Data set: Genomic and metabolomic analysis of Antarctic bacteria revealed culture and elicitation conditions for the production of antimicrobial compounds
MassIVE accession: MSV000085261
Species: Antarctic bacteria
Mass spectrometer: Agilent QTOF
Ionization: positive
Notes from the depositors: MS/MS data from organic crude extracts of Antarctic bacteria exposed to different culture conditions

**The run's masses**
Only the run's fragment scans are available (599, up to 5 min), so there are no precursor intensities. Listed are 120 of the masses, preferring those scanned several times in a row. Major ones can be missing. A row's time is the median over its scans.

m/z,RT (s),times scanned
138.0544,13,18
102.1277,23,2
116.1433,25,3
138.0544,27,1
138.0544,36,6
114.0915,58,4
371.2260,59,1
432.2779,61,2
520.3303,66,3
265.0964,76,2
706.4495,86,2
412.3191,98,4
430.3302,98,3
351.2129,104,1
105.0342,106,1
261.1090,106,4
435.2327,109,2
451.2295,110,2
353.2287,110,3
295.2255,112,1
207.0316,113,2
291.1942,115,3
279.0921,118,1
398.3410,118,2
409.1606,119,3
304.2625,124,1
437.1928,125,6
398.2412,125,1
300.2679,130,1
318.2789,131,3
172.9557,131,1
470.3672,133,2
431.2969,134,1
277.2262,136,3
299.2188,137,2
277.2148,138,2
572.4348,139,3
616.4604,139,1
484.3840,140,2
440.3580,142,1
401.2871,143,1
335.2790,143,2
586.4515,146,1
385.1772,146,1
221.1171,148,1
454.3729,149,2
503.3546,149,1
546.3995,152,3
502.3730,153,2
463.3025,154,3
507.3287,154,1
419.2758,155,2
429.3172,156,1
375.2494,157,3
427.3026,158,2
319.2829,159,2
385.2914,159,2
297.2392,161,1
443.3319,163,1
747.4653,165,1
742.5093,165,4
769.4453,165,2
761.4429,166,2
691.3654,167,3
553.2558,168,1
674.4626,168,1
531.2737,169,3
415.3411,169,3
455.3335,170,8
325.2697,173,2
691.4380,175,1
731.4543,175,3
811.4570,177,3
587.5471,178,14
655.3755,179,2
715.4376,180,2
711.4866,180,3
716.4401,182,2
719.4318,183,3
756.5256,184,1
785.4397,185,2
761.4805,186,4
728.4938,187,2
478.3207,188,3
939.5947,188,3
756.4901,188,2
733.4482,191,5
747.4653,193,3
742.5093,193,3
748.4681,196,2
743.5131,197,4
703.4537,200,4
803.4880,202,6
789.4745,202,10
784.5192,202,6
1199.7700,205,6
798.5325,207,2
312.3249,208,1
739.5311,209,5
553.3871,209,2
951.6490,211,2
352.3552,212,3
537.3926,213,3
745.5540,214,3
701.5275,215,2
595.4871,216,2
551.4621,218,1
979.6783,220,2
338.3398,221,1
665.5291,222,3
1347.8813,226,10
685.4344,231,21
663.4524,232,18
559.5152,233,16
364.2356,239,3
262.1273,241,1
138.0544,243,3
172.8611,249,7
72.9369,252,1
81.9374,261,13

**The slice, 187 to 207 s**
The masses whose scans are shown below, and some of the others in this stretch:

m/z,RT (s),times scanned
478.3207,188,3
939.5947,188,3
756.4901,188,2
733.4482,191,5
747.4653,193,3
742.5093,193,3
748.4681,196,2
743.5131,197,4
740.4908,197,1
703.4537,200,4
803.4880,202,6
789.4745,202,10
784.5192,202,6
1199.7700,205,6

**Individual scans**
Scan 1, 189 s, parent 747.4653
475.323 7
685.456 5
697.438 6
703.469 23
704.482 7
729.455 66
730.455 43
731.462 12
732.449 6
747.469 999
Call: [M+Na]+ of C40H68O11, probably Nigericin, COC1CC(CC2CCC(C)C(C(C)C(=O)O)O2)OC2(OC(C)(C3CCC(C)(C4OC(C5OC(O)(CO)C(C)CC5C)CC4C)O3)CC2C)C1C.
Fragment ions: 747.469 C40H68NaO11+ precursor; 729.455 C40H66NaO10+; 703.469 C39H68NaO9+
Ranked candidates for C40H68O11 [M+Na]+: 0.71 Nigericin, COC1CC(CC2CCC(C)C(C(C)C(=O)O)O2)OC2(OC(C)(C3CCC(C)(C4OC(C5OC(O)(CO)C(C)CC5C)CC4C)O3)CC2C)C1C; 0.03 CC1CC(C)C(O)(CO)OC1C1CC(C)C(C2(C)CCC(C3(C)CC(C)C4(OC(CC5CCC(C)C(C(C)C(=O)O)O5)CC(CO)C4C)O3)O2)O1; 0.26 not listed

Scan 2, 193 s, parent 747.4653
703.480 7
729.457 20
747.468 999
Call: [M+Na]+ of C40H68O11; probably Nigericin, COC1CC(CC2CCC(C)C(C(C)C(=O)O)O2)OC2(OC(C)(C3CCC(C)(C4OC(C5OC(O)(CO)C(C)CC5C)CC4C)O3)CC2C)C1C or a near isomer.
Fragment ions: 747.468 C40H68NaO11+ precursor; 729.457 C40H66NaO10+; 703.480 C39H68NaO9+
Ranked candidates for C40H68O11 [M+Na]+: 0.22 Nigericin, COC1CC(CC2CCC(C)C(C(C)C(=O)O)O2)OC2(OC(C)(C3CCC(C)(C4OC(C5OC(O)(CO)C(C)CC5C)CC4C)O3)CC2C)C1C; 0.04 COC1CC(CC(O)CCC(C)=CC(C)C(=O)O)OC2(OC(C)(C3CCC(C)(C4OC(C5OC(O)(CO)C(C)CC5C)CC4C)O3)CC2C)C1C; 0.74 not listed

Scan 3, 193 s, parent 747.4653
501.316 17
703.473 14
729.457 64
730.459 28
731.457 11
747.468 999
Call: [M+Na]+ of C40H68O11, probably Nigericin, COC1CC(CC2CCC(C)C(C(C)C(=O)O)O2)OC2(OC(C)(C3CCC(C)(C4OC(C5OC(O)(CO)C(C)CC5C)CC4C)O3)CC2C)C1C.
Fragment ions: 747.468 C40H68NaO11+ precursor; 729.457 C40H66NaO10+; 703.473 C39H68NaO9+
Ranked candidates for C40H68O11 [M+Na]+: 0.72 Nigericin, COC1CC(CC2CCC(C)C(C(C)C(=O)O)O2)OC2(OC(C)(C3CCC(C)(C4OC(C5OC(O)(CO)C(C)CC5C)CC4C)O3)CC2C)C1C; 0.03 CC1CC(C)C(O)(CO)OC1C1CC(C)C(C2(C)CCC(C3(C)CC(C)C4(OC(CC5CCC(C)C(C(C)C(=O)O)O5)CC(CO)C4C)O3)O2)O1; 0.25 not listed

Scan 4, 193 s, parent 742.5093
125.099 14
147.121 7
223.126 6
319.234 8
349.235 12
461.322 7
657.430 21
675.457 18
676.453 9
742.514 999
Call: Elutes with scan 1, and the two masses fit one molecule, C40H68O11, as [M+Na]+ there and [M+NH4]+ here. So this ion is probably C40H72NO11+.
Fragment ions: 742.514 C40H72NO11+ precursor; 657.430 C39H61O8+; 461.322 C28H45O5+; 349.235 C21H33O4+

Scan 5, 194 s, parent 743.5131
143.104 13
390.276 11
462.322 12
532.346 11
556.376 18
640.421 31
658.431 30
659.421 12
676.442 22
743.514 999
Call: Best ion formula, uncertain: C40H72NO11+. What was isolated is the M+1 isotope of that ion.

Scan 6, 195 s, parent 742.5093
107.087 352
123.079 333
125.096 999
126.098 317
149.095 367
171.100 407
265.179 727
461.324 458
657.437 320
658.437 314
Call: Elutes with scan 1, and the two masses fit one molecule, C40H68O11, as [M+Na]+ there and [M+NH4]+ here. So this ion is probably C40H72NO11+.
Fragment ions: 657.437 C39H61O8+; 461.324 C28H45O5+; 265.179 C16H25O3+; 171.100 C9H15O3+; 149.095 C10H13O+; 125.096 C8H13O+; 123.079 C8H11O+

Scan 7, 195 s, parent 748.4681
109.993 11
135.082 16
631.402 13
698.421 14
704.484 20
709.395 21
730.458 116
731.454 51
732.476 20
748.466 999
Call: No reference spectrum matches. Formula: undetermined. Precursor loses H2O to 730.458, CO2 to 704.484.

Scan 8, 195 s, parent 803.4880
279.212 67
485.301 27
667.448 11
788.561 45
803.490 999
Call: [M+Na]+ of C43H72O12; a weak lead is COC(=O)C(C)C1OC(CC2CC(OC)C(C)C3(O2)OC(C)(C2CCC(C)(C4OC(C5OC(O)(COC(C)=O)C(C)CC5C)CC4C)O2)CC3C)CCC1C or something close to it. Another ion of the same compound would help confirm this.
Fragment ions: 803.490 C43H72NaO12+ precursor; 279.212 C21H27+

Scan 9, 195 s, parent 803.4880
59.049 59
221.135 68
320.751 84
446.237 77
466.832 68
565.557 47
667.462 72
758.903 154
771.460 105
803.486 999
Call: Best ion formula, uncertain: C43H72NaO12+. Another ion of the same compound would help confirm this.

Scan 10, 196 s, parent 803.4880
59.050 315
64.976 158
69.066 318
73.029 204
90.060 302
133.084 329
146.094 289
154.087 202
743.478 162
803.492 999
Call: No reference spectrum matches. Formula: undetermined. By mass alone: 73.029 C3H5O2+, 59.050 C3H7O+.

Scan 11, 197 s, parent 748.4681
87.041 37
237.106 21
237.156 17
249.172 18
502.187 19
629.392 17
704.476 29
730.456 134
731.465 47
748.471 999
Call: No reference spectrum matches. Candidate ion formulas, none certain: C40H66N3O10+ 0.09. Precursor loses H2O to 730.456, CO2 to 704.476.

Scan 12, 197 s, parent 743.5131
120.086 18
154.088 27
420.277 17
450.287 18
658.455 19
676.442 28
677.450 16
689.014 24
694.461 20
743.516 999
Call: Best ion formula, uncertain: C40H72NO11+. What was isolated is the M+1 isotope of that ion.

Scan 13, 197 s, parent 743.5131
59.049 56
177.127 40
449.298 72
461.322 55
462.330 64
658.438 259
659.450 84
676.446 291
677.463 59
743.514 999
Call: Best ion formula, uncertain: C40H72NO11+. What was isolated is the M+1 isotope of that ion.

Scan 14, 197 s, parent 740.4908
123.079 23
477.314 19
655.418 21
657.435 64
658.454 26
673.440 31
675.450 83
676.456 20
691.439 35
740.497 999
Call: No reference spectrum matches. Formula: undetermined.

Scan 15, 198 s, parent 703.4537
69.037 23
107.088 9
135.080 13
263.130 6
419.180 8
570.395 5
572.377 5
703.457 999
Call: Best ion formula, uncertain: C42H64NaO7+. This scan alone may not settle the call.

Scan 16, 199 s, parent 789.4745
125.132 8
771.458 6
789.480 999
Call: Ion C42H70NaO12+, likely [M+Na]+ of C42H70O12; structure open. This scan alone may not settle the call.
Fragment ions: 789.480 C42H70NaO12+ precursor; 771.458 C42H68NaO11+; 125.132 C9H17+
Ranked candidates for C42H70O12 [M+Na]+: 0.12 COC1CC(CC2CCC(C)C(C(C)C(=O)O)O2)OC2(OC(C)(C3CCC(C)(C4OC(C5OC(O)(COC(C)=O)C(C)CC5C)CC4C)O3)CC2C)C1C; 0.04 COC1CC(C)OC(CCC(C)C(O)C(C)C2OC(=O)C=CC(C)=CC(O)C(OC)CC3C=CCC(CC(OC)C4(CO4)C(OC)CC(OC)C2C)O3)C1; 0.03 COC1CC(CC(O)CCC(C)C=C(C)C(=O)O)OC2(OC(C)(C3CCC(C)(C4OC(C5OC(O)(COC(C)=O)C(C)CC5C)CC4C)O3)CC2C)C1C (in silico); 0.81 not listed

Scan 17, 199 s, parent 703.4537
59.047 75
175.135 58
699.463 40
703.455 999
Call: Best ion formula, uncertain: C42H64NaO7+. This scan alone may not settle the call.

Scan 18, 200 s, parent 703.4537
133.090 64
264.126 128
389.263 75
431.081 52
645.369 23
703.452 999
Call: Best ion formula, uncertain: C42H64NaO7+. This scan alone may not settle the call.

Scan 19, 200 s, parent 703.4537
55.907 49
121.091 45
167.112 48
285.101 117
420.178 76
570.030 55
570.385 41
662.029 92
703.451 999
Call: Best ion formula, uncertain: C42H64NaO7+. This scan alone may not settle the call.

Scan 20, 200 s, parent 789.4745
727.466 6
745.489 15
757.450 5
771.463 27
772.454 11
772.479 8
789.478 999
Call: Ion C42H70NaO12+, likely [M+Na]+ of C42H70O12; structure open.
Fragment ions: 789.478 C42H70NaO12+ precursor; 771.463 C42H68NaO11+; 757.450 C41H66NaO11+; 745.489 C41H70NaO10+
Ranked candidates for C42H70O12 [M+Na]+: 0.12 COC1CC(CC2CCC(C)C(C(C)C(=O)O)O2)OC2(OC(C)(C3CCC(C)(C4OC(C5OC(O)(COC(C)=O)C(C)CC5C)CC4C)O3)CC2C)C1C; 0.04 COC1CC(C)OC(CCC(C)C(O)C(C)C2OC(=O)C=CC(C)=CC(O)C(OC)CC3C=CCC(CC(OC)C4(CO4)C(OC)CC(OC)C2C)O3)C1; 0.03 COC1CC(CC(O)CCC(C)C=C(C)C(=O)O)OC2(OC(C)(C3CCC(C)(C4OC(C5OC(O)(COC(C)=O)C(C)CC5C)CC4C)O3)CC2C)C1C (in silico); 0.81 not listed

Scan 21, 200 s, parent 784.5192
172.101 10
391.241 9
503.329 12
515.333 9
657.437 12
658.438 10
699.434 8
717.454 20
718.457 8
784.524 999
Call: Appears at about the same time as scan 16, and together they fit one molecule, C42H70O12, as [M+Na]+ there and [M+NH4]+ here. That would make the ion C42H74NO12+.
Fragment ions: 784.524 C42H74NO12+ precursor; 717.454 C41H65O10+; 699.434 C37H63O12+; 657.437 C39H61O8+; 391.241 C30H31+

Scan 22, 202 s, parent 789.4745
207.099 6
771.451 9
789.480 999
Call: Ion formula C42H70NaO12+; adduct and structure open. This scan alone may not settle the call.

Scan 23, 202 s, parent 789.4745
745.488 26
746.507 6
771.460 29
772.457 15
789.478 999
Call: Ion C42H70NaO12+, likely [M+Na]+ of C42H70O12; structure open. This scan alone may not settle the call.
Fragment ions: 789.478 C42H70NaO12+ precursor; 771.460 C42H68NaO11+; 745.488 C41H70NaO10+
Ranked candidates for C42H70O12 [M+Na]+: 0.12 COC1CC(CC2CCC(C)C(C(C)C(=O)O)O2)OC2(OC(C)(C3CCC(C)(C4OC(C5OC(O)(COC(C)=O)C(C)CC5C)CC4C)O3)CC2C)C1C; 0.04 COC1CC(C)OC(CCC(C)C(O)C(C)C2OC(=O)C=CC(C)=CC(O)C(OC)CC3C=CCC(CC(OC)C4(CO4)C(OC)CC(OC)C2C)O3)C1; 0.03 COC1CC(CC(O)CCC(C)C=C(C)C(=O)O)OC2(OC(C)(C3CCC(C)(C4OC(C5OC(O)(COC(C)=O)C(C)CC5C)CC4C)O3)CC2C)C1C (in silico); 0.81 not listed

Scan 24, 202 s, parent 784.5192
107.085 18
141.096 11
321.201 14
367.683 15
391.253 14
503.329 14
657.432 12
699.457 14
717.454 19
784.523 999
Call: Appears at about the same time as scan 16, and the two masses fit one molecule, C42H70O12, as [M+Na]+ there and [M+NH4]+ here. So this ion is probably C42H74NO12+.
Fragment ions: 784.523 C42H74NO12+ precursor; 717.454 C41H65O10+; 657.432 C39H61O8+; 107.085 C8H11+

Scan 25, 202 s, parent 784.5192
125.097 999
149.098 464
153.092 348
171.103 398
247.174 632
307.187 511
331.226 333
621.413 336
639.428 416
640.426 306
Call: Comes out with scan 16, and the two masses fit one molecule, C42H70O12, as [M+Na]+ there and [M+NH4]+ here. So this ion is probably C42H74NO12+.
Fragment ions: 640.426 C31H62NO12+; 331.226 C21H31O3+; 307.187 C18H27O4+; 171.103 C9H15O3+; 153.092 C9H13O2+; 125.097 C8H13O+

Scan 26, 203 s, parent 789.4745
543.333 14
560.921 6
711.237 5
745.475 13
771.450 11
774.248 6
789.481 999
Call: Ion formula C42H70NaO12+; adduct and structure open. This scan alone may not settle the call.

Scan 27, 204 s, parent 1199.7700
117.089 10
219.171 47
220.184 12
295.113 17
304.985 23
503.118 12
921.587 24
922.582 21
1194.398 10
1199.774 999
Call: [M+Na]+ of C73H108O12; best candidate, uncertain: Antioxidant 1010, CC(C)(C)c1cc(CCC(=O)OCC(COC(=O)CCc2cc(C(C)(C)C)c(O)c(C(C)(C)C)c2)(COC(=O)CCc2cc(C(C)(C)C)c(O)c(C(C)(C)C)c2)COC(=O)CCc2cc(C(C)(C)C)c(O)c(C(C)(C)C)c2)cc(C(C)(C)C)c1O. This scan alone may not settle the call.
Fragment ions: 1199.774 C73H108NaO12+ precursor; 219.171 C13H24NaO+
Ranked candidates for C73H108O12 [M+Na]+: 0.59 Antioxidant 1010, CC(C)(C)c1cc(CCC(=O)OCC(COC(=O)CCc2cc(C(C)(C)C)c(O)c(C(C)(C)C)c2)(COC(=O)CCc2cc(C(C)(C)C)c(O)c(C(C)(C)C)c2)COC(=O)CCc2cc(C(C)(C)C)c(O)c(C(C)(C)C)c2)cc(C(C)(C)C)c1O; 0.41 not listed

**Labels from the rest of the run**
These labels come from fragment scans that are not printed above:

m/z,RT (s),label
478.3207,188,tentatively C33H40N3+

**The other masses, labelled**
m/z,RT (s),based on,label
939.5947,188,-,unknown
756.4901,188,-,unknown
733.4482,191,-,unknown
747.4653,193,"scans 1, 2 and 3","likely Nigericin, C40H68O11 [M+Na]+"
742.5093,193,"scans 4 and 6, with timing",probably [M+NH4]+ of the molecule that gives 747.4653 (likely Nigericin)
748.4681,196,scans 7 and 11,unknown
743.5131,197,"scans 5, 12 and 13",perhaps an isotope peak of C40H72NO11+
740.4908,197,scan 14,unknown
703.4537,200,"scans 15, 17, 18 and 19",tentatively C42H64NaO7+
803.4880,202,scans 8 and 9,"tentatively COC(=O)C(C)C1OC(CC2CC(OC)C(C)C3(O2)OC(C)(C2CCC(C)(C4OC(C5OC(O)(COC(C)=O)C(C)CC5C)CC4C)O2)CC3C)CCC1C or an isomer, C43H72O12 [M+Na]+"
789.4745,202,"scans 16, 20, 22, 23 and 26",probably C42H70O12 [M+Na]+
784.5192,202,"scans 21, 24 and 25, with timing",probably [M+NH4]+ of the molecule that gives 789.4745 (C42H70O12)
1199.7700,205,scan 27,"tentatively Antioxidant 1010, C73H108O12 [M+Na]+, usually a lab contaminant"

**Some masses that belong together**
- At 193 s, 2 masses probably come from one molecule, likely Nigericin (C40H68O11): 747.4653 [M+Na]+ and 742.5093 [M+NH4]+.
- At 202 s, 2 masses probably come from one molecule, C42H70O12: 789.4745 [M+Na]+ and 784.5192 [M+NH4]+.